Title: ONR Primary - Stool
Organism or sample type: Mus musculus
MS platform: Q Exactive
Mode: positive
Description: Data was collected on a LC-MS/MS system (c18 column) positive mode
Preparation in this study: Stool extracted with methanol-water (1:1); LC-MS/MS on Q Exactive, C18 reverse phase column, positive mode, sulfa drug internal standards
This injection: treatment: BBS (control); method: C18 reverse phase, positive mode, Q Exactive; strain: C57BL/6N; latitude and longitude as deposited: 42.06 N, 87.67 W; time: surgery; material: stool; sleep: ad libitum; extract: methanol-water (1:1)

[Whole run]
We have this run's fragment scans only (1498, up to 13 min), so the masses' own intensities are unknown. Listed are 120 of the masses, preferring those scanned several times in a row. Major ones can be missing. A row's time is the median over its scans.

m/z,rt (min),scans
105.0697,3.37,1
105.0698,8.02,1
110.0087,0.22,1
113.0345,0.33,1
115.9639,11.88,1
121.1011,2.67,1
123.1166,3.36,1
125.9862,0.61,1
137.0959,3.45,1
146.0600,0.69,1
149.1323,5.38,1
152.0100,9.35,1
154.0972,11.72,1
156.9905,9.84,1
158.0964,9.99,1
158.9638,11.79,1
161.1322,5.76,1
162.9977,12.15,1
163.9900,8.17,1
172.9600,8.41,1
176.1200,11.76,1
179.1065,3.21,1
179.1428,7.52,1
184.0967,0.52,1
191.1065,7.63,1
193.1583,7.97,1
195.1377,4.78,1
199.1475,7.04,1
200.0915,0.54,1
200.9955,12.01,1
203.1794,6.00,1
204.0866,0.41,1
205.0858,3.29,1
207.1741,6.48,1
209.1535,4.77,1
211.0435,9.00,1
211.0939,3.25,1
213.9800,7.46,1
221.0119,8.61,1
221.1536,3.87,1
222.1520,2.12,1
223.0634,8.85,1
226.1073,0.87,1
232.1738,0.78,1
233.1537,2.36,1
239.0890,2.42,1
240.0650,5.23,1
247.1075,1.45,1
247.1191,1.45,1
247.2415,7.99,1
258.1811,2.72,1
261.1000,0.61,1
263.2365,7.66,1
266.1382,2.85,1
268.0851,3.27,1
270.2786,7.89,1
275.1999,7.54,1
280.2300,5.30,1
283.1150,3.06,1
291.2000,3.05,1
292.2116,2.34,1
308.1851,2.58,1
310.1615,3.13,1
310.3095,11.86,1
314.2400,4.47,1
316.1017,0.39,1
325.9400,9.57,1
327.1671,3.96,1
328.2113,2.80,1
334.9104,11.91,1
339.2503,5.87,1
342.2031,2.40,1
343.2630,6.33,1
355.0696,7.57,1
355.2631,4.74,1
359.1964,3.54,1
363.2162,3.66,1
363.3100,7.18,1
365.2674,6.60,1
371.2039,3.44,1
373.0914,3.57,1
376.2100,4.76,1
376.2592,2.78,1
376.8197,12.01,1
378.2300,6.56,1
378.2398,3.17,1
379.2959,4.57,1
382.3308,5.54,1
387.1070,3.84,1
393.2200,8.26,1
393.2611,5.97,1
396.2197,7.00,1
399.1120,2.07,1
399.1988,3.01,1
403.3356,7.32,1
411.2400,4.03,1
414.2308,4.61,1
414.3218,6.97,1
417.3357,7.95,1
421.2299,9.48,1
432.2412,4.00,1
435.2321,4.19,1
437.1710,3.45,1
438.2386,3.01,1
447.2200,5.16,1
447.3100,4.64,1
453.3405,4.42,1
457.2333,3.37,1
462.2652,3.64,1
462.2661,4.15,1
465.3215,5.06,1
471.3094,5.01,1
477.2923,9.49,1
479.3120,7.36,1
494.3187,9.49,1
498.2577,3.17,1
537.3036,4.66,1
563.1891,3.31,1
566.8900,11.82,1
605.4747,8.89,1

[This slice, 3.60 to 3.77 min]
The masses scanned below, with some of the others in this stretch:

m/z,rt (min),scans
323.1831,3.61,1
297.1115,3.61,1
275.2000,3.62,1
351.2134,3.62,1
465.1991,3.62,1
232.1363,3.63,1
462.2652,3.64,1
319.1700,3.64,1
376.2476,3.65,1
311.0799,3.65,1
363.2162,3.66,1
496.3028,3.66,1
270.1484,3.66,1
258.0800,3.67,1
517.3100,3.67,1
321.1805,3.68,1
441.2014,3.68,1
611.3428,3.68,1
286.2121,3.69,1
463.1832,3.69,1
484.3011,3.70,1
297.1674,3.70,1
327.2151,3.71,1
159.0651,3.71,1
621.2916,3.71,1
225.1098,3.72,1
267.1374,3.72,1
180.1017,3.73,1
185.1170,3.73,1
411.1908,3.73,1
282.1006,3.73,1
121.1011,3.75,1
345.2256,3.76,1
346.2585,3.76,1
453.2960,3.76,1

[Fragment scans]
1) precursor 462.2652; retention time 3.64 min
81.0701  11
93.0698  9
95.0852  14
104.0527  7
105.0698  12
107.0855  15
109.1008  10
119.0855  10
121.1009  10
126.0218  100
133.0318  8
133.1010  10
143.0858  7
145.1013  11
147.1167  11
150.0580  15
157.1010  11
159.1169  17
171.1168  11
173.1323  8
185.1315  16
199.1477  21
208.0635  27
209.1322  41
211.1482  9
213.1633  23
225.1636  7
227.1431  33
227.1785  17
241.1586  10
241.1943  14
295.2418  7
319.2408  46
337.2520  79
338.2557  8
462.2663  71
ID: Best ion formula, uncertain: C26H40NO4S+. Estimated probability 0.64.
Peak assignments:
81.0701 C6H9+
93.0698 C7H9+
95.0852 C7H11+
104.0527 C4H10NS+
105.0698 C8H9+
107.0855 C8H11+
109.1008 C8H13+
119.0855 C9H11+
121.1009 C9H13+
126.0218 C2H8NO3S+
133.0318 C5H9O2S+
133.1010 C10H13+
143.0858 C11H11+
145.1013 C11H13+
147.1167 C11H15+
150.0580 C5H12NO2S+
157.1010 C12H13+
159.1169 C12H15+
171.1168 C13H15+
173.1323 C13H17+
185.1315 C14H17+
199.1477 C15H19+
208.0635 C7H14NO4S+
209.1322 C16H17+
211.1482 C16H19+
213.1633 C16H21+
225.1636 C17H21+
227.1431 C16H19O+
227.1785 C17H23+
241.1586 C17H21O+
241.1943 C18H25+
295.2418 C22H31+ (C4H9NO4S lost)
319.2408 C24H31+
337.2520 C24H33O+ (C2H7NO3S lost)
462.2663 C26H40NO4S+ precursor

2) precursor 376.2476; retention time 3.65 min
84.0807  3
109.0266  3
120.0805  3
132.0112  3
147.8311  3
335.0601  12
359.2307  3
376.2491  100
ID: Best ion formula, uncertain: C22H34NO4+. This scan alone may not settle the call.

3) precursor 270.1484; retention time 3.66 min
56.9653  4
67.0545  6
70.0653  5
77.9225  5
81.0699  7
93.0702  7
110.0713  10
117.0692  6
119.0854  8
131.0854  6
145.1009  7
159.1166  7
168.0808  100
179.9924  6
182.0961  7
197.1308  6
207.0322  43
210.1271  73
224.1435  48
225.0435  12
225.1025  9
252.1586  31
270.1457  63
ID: Precursor loses CH2O2 to 224.1435, C2H4O2 to 210.1271. By mass alone: 159.1166 C12H15+, 145.1009 C11H13+, 131.0854 C10H11+, 119.0854 C9H11+, 117.0692 C9H9+, 110.0713 C5H8N3+, 93.0702 C7H9+, 81.0699 C6H9+, 70.0653 C4H8N+, 67.0545 C5H7+.

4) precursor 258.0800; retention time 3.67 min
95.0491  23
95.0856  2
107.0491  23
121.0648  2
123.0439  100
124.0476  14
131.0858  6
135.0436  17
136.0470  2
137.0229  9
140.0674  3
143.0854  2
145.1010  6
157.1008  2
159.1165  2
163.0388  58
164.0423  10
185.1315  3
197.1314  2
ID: Ranked ion formulas (unconfirmed): C11H16NO4S+, score 0.17. By mass alone: 131.0858 C10H11+, 123.0439 C7H7O2+, 107.0491 C7H7O+, 95.0491 C6H7O+.

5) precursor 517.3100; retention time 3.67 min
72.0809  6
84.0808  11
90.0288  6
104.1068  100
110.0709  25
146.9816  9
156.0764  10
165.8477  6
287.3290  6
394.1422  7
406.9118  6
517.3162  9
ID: By mass alone: 156.0764 C6H10N3O2+, 110.0709 C5H8N3+, 104.1068 C5H14NO+, 84.0808 C5H10N+, 72.0809 C4H10N+.

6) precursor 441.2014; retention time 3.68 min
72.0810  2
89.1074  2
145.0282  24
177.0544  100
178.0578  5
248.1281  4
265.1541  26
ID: Level 2: Diferuloyl putrescine | C24H28N2O6 | [M+H]+ | COc1cc(C=CC(=O)NCCCCNC(=O)C=Cc2ccc(O)c(OC)c2)ccc1O.
Peak assignments:
145.0282 C9H5O2+
177.0544 C10H9O3+ feruloyl acylium
248.1281 C14H18NO3+ (C10H11NO3 lost)
265.1541 C14H21N2O3+ (C10H8O3 lost)

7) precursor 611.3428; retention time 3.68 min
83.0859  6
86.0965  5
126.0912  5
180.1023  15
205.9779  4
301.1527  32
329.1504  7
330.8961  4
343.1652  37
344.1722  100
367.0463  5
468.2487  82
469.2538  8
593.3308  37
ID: Likely formula C33H46N4O7 ([M+H]+, ion C33H47N4O7+). Estimated probability 0.94. Class: Tetrapyrroles and derivatives.
Peak assignments:
83.0859 C6H11+
86.0965 C5H12N+
126.0912 C7H12NO+
180.1023 C10H14NO2+
301.1527 C14H23NO6+•
329.1504 C18H21N2O4+
343.1652 C19H23N2O4+
344.1722 C19H24N2O4+•
468.2487 C26H34N3O5+ (C7H13NO2 lost)
593.3308 C33H45N4O6+ (H2O lost)

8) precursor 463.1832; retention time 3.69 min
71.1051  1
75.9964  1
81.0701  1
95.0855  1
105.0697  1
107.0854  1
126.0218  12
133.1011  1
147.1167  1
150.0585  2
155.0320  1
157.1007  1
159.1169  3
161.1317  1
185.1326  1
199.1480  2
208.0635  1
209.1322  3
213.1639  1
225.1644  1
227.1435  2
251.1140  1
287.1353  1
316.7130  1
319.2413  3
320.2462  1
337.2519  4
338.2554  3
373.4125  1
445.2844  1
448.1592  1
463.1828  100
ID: Elutes with scan 6, and the two masses fit one molecule, C24H28N2O6, as [M+H]+ there and [M+Na]+ here. Likely Diferuloyl putrescine, COc1cc(C=CC(=O)NCCCCNC(=O)C=Cc2ccc(O)c(OC)c2)ccc1O (C24H28N2O6, [M+Na]+). Estimated probability 0.89. Class: Cinnamic acids and derivatives. Another ion of the same compound would help confirm this.
Peak assignments:
81.0701 C6H9+
95.0855 C7H11+
105.0697 C8H9+
107.0854 C8H11+
133.1011 C10H13+
147.1167 C11H15+
155.0320 C5H8NaO4+
157.1007 C12H13+
159.1169 C12H15+
161.1317 C12H17+
185.1326 C14H17+
199.1480 C15H19+
209.1322 C16H17+
213.1639 C16H21+
225.1644 C17H21+
227.1435 C16H19O+
287.1353 C14H20N2NaO3+ (C10H8O3 lost)
448.1592 C23H25N2NaO6+•
463.1828 C24H28N2NaO6+ precursor

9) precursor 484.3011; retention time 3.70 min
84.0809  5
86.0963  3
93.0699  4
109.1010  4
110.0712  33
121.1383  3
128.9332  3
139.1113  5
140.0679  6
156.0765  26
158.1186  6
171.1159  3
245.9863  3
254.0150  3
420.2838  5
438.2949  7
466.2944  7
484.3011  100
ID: Likely formula C24H41N3O7 ([M+H]+, ion C24H42N3O7+). Estimated probability 0.77. Class: Carboxylic acids and derivatives. This scan alone may not settle the call.
Peak assignments:
84.0809 C5H10N+
86.0963 C5H12N+
93.0699 C7H9+
109.1010 C8H13+
110.0712 C5H8N3+
139.1113 C9H15O+
156.0765 C6H10N3O2+
171.1159 C13H15+
420.2838 C23H38N3O4+ (CH2O2 + H2O lost)
438.2949 C23H40N3O5+ (CH2O2 lost)
484.3011 C24H42N3O7+ precursor

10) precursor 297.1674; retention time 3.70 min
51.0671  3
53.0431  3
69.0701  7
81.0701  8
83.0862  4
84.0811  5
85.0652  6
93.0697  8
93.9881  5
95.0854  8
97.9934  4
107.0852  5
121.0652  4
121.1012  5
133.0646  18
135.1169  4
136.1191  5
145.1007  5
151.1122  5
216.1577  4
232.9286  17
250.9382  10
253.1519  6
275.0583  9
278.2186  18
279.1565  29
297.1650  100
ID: Precursor loses H2O to 279.1565. By mass alone: 145.1007 C11H13+, 135.1169 C10H15+, 121.1012 C9H13+, 107.0852 C8H11+, 95.0854 C7H11+, 93.0697 C7H9+, 85.0652 C5H9O+, 84.0811 C5H10N+, 83.0862 C6H11+, 81.0701 C6H9+, 69.0701 C5H9+.

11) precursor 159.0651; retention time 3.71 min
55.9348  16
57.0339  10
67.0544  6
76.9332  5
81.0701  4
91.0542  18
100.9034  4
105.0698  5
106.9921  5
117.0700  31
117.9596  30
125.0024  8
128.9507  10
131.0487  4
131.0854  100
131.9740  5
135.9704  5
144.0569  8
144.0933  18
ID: Best ion formula, uncertain: C7H11O4+. This scan alone may not settle the call.

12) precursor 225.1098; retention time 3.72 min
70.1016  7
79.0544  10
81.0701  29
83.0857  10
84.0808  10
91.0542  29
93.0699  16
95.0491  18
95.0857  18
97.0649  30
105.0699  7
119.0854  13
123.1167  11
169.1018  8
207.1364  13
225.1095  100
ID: By mass alone: 123.1167 C9H15+, 97.0649 C6H9O+, 95.0857 C7H11+, 84.0808 C5H10N+, 83.0857 C6H11+, 81.0701 C6H9+.

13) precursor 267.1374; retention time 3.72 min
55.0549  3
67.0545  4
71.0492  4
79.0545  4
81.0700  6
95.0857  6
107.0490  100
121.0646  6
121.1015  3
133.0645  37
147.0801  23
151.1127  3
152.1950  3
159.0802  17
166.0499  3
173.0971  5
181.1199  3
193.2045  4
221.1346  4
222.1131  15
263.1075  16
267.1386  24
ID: Likely formula C18H18O2 ([M+H]+, ion C18H19O2+). Estimated probability 0.75.
Peak assignments:
71.0492 C4H7O+ (C14H12O lost)
79.0545 C6H7+ (C12H12O2 lost)
81.0700 C6H9+ (C12H10O2 lost)
95.0857 C7H11+ (C11H8O2 lost)
107.0490 C7H7O+ (C11H12O lost)
121.0646 C8H9O+ (C10H10O lost)
133.0645 C9H9O+ (C9H10O lost)
147.0801 C10H11O+ (C8H8O lost)
159.0802 C11H11O+ (C7H8O lost)
267.1386 C18H19O2+ precursor
Structure candidates for C18H18O2 [M+H]+, most likely first:
4b,5,6,10b,11,12-hexahydrochrysene-2,8-diol, Oc1ccc2c(c1)CCC1c3ccc(O)cc3CCC21, p=0.08
Oc1ccc2c(c1)CCC1(C2)Cc2ccc(O)cc2C1, p=0.05
Oc1ccc2c(c1)CC1(CC2)Cc2ccc(O)cc2C1, p=0.04
not listed, p=0.83

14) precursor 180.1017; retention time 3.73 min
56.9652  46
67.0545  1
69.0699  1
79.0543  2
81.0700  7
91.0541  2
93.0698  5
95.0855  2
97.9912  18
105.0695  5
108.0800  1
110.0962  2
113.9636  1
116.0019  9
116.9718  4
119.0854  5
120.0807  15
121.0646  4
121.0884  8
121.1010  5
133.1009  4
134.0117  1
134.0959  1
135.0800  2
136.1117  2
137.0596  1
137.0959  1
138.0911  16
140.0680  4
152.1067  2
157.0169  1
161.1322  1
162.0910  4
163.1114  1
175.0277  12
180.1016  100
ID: Composition C10H14NO2+; not identified further. This scan alone may not settle the call.

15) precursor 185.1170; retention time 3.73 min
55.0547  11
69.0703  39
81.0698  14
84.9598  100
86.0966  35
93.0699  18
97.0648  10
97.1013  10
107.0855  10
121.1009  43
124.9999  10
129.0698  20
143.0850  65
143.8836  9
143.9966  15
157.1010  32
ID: Precursor loses CH2O2 + H2O to 121.1009. By mass alone: 121.1009 C9H13+, 107.0855 C8H11+, 97.1013 C7H13+, 97.0648 C6H9O+, 93.0699 C7H9+, 81.0698 C6H9+, 69.0703 C5H9+, 55.0547 C4H7+.

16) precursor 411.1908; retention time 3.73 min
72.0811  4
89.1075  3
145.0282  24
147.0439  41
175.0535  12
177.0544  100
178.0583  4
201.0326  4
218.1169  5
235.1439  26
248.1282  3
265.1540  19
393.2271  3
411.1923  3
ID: Likely COc1cc(C=CC(=O)NCCCCNC(=O)C=Cc2ccc(O)cc2)ccc1O (C23H26N2O5, [M+H]+). Estimated probability 0.71. Class: Cinnamic acids and derivatives.
Peak assignments:
145.0282 C9H5O2+
147.0439 C9H7O2+ coumaroyl acylium
177.0544 C10H9O3+ feruloyl acylium
218.1169 C13H16NO2+ (C10H11NO3 lost)
235.1439 C13H19N2O2+ (C10H8O3 lost)
265.1540 C14H21N2O3+ (C9H6O2 lost)
411.1923 C23H27N2O5+ precursor
Structure candidates for C23H26N2O5 [M+H]+, most likely first:
COc1cc(C=CC(=O)NCCCCNC(=O)C=Cc2ccc(O)cc2)ccc1O, p=0.71
Coumaroyl feruloylputrescine, COc1cc(C=CC(=O)N(CCCCN)C(=O)C=Cc2ccc(O)cc2)ccc1O, p=0.04
not listed, p=0.25

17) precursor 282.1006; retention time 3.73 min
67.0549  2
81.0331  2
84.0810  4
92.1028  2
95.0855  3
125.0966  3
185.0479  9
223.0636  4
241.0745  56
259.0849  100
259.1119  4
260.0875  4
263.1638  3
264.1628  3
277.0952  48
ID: Likely metal adduct ion. Estimated probability 0.75.

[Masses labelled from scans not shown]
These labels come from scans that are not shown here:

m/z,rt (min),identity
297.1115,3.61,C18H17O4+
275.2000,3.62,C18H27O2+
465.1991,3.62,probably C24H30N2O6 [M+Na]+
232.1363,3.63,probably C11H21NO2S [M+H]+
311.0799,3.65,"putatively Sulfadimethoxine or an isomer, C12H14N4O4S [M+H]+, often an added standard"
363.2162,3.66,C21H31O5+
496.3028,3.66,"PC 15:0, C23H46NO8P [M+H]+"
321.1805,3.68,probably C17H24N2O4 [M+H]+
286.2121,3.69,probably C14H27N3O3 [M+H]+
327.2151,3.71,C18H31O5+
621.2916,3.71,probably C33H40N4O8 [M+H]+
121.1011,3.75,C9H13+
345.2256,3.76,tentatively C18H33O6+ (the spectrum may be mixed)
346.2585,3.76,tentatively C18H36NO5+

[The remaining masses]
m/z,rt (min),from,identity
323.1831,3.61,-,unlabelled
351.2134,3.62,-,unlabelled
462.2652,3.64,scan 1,tentatively C26H40NO4S+
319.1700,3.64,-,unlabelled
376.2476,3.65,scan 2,tentatively C22H34NO4+
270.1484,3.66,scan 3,unlabelled
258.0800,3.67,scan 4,unlabelled
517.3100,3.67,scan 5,unlabelled
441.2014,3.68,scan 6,"putatively Diferuloyl putrescine, C24H28N2O6 [M+H]+"
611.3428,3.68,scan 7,probably C33H46N4O7 [M+H]+
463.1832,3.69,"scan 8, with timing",probably [M+Na]+ of the molecule that gives 441.2014 (putatively Diferuloyl putrescine)
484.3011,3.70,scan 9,probably C24H41N3O7 [M+H]+
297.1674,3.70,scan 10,unlabelled
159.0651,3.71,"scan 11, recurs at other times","tentatively C7H11O4+ (perhaps background, or a peak's tail)"
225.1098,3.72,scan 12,unlabelled
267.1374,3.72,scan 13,probably C18H18O2 [M+H]+
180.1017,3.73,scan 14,probably C10H14NO2+
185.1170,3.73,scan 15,unlabelled
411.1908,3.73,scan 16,"likely COc1cc(C=CC(=O)NCCCCNC(=O)C=Cc2ccc(O)cc2)ccc1O, C23H26N2O5 [M+H]+"
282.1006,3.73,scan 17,probably a metal adduct ion
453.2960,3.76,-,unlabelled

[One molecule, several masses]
- At 3.68 min, 2 masses probably come from one molecule, putatively Diferuloyl putrescine (C24H28N2O6): 441.2014 [M+H]+ and 463.1832 [M+Na]+.